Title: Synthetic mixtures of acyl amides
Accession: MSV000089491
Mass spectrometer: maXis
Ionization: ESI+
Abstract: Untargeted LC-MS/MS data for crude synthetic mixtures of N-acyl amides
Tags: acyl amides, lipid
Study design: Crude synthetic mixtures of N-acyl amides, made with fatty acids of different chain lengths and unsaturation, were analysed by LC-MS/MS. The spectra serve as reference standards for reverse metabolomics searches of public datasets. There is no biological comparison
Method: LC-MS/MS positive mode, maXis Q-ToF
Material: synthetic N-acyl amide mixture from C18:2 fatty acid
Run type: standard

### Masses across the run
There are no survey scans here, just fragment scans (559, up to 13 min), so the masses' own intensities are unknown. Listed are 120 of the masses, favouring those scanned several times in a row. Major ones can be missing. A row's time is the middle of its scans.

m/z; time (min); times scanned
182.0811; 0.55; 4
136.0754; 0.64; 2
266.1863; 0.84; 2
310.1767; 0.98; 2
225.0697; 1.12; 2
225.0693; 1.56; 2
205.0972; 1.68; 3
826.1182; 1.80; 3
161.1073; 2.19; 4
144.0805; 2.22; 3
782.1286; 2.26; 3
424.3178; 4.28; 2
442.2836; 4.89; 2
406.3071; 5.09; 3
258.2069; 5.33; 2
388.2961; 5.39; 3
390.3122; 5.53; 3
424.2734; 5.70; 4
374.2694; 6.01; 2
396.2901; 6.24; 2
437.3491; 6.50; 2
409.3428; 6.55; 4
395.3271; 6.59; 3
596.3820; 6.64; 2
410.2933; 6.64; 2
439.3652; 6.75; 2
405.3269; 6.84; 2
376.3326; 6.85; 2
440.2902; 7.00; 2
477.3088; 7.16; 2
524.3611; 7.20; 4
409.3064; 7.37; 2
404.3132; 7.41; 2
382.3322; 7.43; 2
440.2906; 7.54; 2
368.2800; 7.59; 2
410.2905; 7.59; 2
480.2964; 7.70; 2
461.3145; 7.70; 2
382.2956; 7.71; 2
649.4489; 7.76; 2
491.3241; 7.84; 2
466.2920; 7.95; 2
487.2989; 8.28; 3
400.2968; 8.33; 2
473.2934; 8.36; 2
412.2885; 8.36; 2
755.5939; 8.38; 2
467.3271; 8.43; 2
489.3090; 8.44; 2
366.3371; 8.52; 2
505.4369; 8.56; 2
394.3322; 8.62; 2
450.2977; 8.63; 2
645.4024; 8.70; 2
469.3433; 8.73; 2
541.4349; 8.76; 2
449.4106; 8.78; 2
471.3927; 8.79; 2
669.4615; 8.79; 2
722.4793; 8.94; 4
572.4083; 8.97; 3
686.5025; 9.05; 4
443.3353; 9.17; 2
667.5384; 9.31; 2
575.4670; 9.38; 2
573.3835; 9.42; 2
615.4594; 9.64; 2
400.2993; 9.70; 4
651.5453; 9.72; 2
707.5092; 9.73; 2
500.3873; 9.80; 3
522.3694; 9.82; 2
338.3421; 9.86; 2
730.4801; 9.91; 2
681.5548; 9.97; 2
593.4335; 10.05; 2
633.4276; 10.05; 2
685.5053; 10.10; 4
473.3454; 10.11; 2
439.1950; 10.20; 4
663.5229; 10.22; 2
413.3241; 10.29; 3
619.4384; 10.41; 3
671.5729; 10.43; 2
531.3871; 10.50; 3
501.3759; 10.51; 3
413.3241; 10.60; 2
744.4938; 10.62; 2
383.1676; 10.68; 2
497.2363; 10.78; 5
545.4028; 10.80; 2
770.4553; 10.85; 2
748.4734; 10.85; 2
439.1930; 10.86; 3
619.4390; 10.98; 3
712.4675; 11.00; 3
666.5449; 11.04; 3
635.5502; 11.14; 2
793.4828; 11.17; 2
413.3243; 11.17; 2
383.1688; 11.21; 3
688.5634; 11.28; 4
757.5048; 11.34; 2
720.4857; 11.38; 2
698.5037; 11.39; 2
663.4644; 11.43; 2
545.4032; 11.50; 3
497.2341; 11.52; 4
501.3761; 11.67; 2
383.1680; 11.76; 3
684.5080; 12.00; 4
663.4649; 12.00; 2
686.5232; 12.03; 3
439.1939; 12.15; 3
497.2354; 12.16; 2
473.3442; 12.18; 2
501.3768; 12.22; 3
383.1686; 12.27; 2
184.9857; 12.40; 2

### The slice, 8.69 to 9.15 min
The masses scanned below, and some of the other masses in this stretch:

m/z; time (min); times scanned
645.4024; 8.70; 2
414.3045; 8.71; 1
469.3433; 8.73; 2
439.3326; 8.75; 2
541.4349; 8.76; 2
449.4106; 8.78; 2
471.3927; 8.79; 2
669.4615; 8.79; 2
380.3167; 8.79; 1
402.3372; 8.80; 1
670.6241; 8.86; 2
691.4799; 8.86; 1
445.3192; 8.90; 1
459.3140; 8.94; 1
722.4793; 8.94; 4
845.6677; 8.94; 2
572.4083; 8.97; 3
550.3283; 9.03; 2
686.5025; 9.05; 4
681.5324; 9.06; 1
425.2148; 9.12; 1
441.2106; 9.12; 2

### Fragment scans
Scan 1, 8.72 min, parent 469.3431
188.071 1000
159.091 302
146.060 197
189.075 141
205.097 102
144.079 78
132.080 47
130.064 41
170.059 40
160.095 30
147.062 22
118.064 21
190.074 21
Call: The ion is C29H45N2O3+. Estimated probability 1.00.
Peak formulas, by exact mass: m/z 130.064 C9H8N+; m/z 132.080 C9H10N+; m/z 146.060 C9H8NO+; m/z 159.091 C10H11N2+; m/z 170.059 C11H8NO+; m/z 188.071 C11H10NO2+; m/z 205.097 C11H13N2O2+

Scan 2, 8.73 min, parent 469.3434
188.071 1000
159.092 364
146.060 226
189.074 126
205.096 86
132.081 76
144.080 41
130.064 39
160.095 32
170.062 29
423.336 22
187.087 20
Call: The ion is C29H45N2O3+. Estimated probability 1.00.
Peak formulas, by exact mass: m/z 132.081 C9H10N+; m/z 144.080 C10H10N+; m/z 146.060 C9H8NO+; m/z 159.092 C10H11N2+; m/z 188.071 C11H10NO2+

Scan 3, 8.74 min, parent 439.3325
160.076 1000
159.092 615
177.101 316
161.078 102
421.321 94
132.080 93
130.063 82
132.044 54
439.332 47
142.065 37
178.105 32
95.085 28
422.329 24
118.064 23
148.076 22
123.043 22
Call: Tentatively the lipid FA 18:2 amide of serotonin (C28H42N2O2, [M+H]+). Estimated probability 0.56.
Peak formulas, by exact mass: m/z 132.044 C8H6NO+; m/z 132.080 C9H10N+; m/z 159.092 C10H11N2+; m/z 160.076 C10H10NO+; m/z 177.101 C10H13N2O+; m/z 421.321 C28H41N2O+ (H2O lost); m/z 439.332 precursor

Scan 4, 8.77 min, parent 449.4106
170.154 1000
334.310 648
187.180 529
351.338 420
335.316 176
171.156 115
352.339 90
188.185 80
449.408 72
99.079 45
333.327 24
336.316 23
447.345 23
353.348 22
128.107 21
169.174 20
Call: Likely formula C28H52N2O2 ([M+H]+, ion C28H53N2O2+). Estimated probability 0.90. Class: Fatty Acyls.
Peak formulas, by exact mass: m/z 99.079 C6H11O+; m/z 170.154 C10H20NO+; m/z 187.180 C10H23N2O+; m/z 334.310 C22H40NO+; m/z 351.338 C22H43N2O+ (C6H10O lost); m/z 449.408 precursor

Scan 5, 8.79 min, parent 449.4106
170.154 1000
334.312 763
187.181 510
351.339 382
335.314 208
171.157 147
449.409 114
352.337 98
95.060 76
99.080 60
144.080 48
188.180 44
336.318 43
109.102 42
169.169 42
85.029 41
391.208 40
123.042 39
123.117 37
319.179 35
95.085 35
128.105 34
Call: Likely formula C28H52N2O2 ([M+H]+, ion C28H53N2O2+). Estimated probability 0.89.
Peak formulas, by exact mass: m/z 95.060 C5H7N2+; m/z 99.080 C6H11O+; m/z 144.080 C10H10N+; m/z 169.169 C10H21N2+; m/z 170.154 C10H20NO+; m/z 187.181 C10H23N2O+; m/z 449.409 precursor

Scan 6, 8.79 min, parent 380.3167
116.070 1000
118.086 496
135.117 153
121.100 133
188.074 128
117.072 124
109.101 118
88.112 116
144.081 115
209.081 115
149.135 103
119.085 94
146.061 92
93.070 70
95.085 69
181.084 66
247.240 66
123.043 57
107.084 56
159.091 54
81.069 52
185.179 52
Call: Tentatively the lipid FA 18:2 amide of valine (C23H41NO3, [M+H]+). Estimated probability 0.61.
Peak formulas, by exact mass: m/z 81.069 C6H9+; m/z 88.112 C5H14N+; m/z 93.070 C7H9+; m/z 95.085 C7H11+; m/z 109.101 C8H13+; m/z 116.070 C5H10NO2+; m/z 118.086 C5H12NO2+; m/z 119.085 C9H11+; m/z 121.100 C9H13+; m/z 123.043 C7H7O2+; m/z 135.117 C10H15+; m/z 144.081 C10H10N+; m/z 146.061 C9H8NO+

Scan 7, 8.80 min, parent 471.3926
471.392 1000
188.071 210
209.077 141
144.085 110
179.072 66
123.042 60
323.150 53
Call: Elutes with scan 4, and together they fit one molecule, C28H52N2O2, as [M+H]+ there and [M+Na]+ here. The ion is then C28H52N2NaO2+.

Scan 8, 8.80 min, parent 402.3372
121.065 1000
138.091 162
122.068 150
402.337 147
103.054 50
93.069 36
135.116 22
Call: Likely formula C26H43NO2 ([M+H]+, ion C26H44NO2+). Estimated probability 0.91.
Peak formulas, by exact mass: m/z 103.054 C8H7+; m/z 121.065 C8H9O+; m/z 138.091 C8H12NO+; m/z 402.337 precursor

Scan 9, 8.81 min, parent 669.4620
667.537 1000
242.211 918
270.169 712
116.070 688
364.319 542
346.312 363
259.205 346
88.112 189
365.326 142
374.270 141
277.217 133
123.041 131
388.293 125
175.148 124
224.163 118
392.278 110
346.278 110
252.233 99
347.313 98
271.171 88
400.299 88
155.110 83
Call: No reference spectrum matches. Formula: undetermined. Low-mass fragments fit 116.070 C5H10NO2+, 88.112 C5H14N+.

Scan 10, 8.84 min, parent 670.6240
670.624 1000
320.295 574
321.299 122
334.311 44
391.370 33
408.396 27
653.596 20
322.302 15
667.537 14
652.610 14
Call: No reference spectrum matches. Formula candidates: C43H80N3O2+, score 0.76. The first would be C43H79N3O2 as [M+H]+. If C43H80N3O2+: assigned product ions: 334.311 C22H40NO+, 320.295 C21H38NO+.

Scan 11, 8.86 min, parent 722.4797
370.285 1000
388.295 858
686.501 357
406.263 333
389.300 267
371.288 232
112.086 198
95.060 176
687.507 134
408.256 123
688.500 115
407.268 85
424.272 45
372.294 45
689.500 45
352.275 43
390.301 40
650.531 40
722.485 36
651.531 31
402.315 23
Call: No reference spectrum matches. Formula: undetermined. Mass differences fit HCl to 686.501. Low-mass fragments fit 95.060 C5H7N2+.

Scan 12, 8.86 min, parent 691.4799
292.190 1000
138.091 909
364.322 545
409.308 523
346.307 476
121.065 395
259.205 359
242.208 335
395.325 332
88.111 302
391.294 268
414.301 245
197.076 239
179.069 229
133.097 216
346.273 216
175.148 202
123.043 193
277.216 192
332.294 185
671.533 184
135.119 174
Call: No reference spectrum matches. Formula: undetermined. Low-mass fragments fit 138.091 C8H12NO+, 133.097 C5H13N2O2+, 121.065 C8H9O+, 88.111 C5H14N+.

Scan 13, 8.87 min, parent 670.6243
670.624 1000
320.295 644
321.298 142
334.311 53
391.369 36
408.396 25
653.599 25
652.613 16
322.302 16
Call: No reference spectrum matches. Formula candidates: C43H80N3O2+, score 0.83. The first would be C43H79N3O2 as [M+H]+. If C43H80N3O2+: fragment formulas: 391.369 C25H47N2O+, 334.311 C22H40NO+, 320.295 C21H38NO+.

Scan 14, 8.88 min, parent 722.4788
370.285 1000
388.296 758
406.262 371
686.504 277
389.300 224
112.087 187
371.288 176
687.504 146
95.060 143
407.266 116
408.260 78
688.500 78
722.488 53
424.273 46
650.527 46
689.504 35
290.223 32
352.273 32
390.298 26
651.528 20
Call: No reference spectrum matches. Formula: undetermined. Low-mass fragments fit 112.087 C5H10N3+, 95.060 C5H7N2+.

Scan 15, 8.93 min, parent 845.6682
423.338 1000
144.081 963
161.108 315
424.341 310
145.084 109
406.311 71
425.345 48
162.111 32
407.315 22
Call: The ion at 423.338 would be the monomer if this is a proton-bound dimer. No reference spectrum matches. Formula: undetermined. Low-mass fragments fit 161.108 C10H13N2+, 144.081 C10H10N+.

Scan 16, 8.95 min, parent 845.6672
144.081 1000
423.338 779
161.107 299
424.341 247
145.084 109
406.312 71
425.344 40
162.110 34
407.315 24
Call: The ion at 423.338 would be the monomer if this is a proton-bound dimer. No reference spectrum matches. Formula: undetermined. Low-mass fragments fit 161.107 C10H13N2+, 144.081 C10H10N+.

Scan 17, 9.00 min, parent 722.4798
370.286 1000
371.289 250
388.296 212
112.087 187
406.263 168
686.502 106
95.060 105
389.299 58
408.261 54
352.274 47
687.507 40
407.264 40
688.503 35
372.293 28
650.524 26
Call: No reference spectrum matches. Formula: undetermined. Mass differences fit HCl to 686.502. Low-mass fragments fit 112.087 C5H10N3+, 95.060 C5H7N2+.

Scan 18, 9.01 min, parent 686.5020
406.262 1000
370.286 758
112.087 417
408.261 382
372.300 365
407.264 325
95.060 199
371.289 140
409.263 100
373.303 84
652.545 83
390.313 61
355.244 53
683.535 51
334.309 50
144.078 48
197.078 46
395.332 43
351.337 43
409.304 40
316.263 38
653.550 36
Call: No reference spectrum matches. Formula: undetermined. Low-mass fragments fit 112.087 C5H10N3+, 95.060 C5H7N2+.

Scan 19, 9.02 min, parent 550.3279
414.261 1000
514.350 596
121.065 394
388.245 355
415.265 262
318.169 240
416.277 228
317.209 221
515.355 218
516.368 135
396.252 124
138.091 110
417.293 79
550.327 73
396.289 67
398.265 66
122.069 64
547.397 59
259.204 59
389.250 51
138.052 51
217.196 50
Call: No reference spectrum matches. Formula: undetermined. Mass differences fit HCl to 514.350. Low-mass fragments fit 138.091 C8H12NO+, 121.065 C8H9O+.

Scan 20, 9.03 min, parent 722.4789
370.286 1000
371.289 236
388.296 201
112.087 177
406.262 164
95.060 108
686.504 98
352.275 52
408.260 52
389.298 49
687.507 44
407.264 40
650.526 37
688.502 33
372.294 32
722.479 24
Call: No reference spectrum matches. Formula: undetermined. Low-mass fragments fit 112.087 C5H10N3+, 95.060 C5H7N2+.

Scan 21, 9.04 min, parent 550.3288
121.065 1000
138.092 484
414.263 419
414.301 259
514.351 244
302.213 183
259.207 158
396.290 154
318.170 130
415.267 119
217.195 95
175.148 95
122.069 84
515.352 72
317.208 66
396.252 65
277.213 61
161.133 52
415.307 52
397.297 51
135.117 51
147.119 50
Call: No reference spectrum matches. Formula: undetermined. Mass differences fit HCl to 514.351. Low-mass fragments fit 138.092 C8H12NO+, 135.117 C10H15+, 121.065 C8H9O+.

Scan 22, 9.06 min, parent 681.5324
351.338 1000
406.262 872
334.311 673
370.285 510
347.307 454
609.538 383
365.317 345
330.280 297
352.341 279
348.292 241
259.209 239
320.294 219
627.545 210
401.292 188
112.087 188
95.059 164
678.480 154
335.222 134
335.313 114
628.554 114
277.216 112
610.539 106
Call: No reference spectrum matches. Formula: undetermined. Low-mass fragments fit 112.087 C5H10N3+.

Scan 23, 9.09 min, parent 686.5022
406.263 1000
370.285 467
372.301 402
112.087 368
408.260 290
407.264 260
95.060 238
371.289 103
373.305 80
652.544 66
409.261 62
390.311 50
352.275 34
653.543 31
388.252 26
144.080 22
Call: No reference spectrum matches. Formula: undetermined. Low-mass fragments fit 112.087 C5H10N3+, 95.060 C5H7N2+.

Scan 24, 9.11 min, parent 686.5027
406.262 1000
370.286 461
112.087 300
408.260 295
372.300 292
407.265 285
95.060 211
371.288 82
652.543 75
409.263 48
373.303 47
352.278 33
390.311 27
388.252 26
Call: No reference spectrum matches. Formula: undetermined. Low-mass fragments fit 112.087 C5H10N3+, 95.060 C5H7N2+.

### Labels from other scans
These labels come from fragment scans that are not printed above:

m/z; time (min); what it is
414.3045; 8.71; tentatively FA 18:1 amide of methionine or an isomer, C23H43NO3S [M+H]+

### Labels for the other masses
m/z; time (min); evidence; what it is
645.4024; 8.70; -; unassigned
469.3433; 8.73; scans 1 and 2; C29H45N2O3+
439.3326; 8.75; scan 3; tentatively FA 18:2 amide of serotonin, C28H42N2O2 [M+H]+
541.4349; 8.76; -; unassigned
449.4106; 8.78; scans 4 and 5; probably C28H52N2O2 [M+H]+
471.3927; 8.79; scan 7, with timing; probably [M+Na]+ of the molecule that gives 449.4106 (C28H52N2O2)
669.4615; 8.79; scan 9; unassigned
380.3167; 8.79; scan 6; tentatively FA 18:2 amide of valine, C23H41NO3 [M+H]+
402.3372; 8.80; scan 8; probably C26H43NO2 [M+H]+
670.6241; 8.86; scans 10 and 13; unassigned
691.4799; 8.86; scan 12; unassigned
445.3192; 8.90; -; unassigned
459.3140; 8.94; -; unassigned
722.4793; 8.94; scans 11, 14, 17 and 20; unassigned
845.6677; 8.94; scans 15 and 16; unassigned
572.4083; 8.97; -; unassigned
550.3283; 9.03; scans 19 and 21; unassigned
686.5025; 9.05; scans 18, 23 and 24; unassigned
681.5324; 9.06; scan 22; unassigned
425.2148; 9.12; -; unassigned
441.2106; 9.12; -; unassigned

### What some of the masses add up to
- At 8.78 min, 2 masses probably come from one molecule, C28H52N2O2: 449.4106 [M+H]+ and 471.3927 [M+Na]+.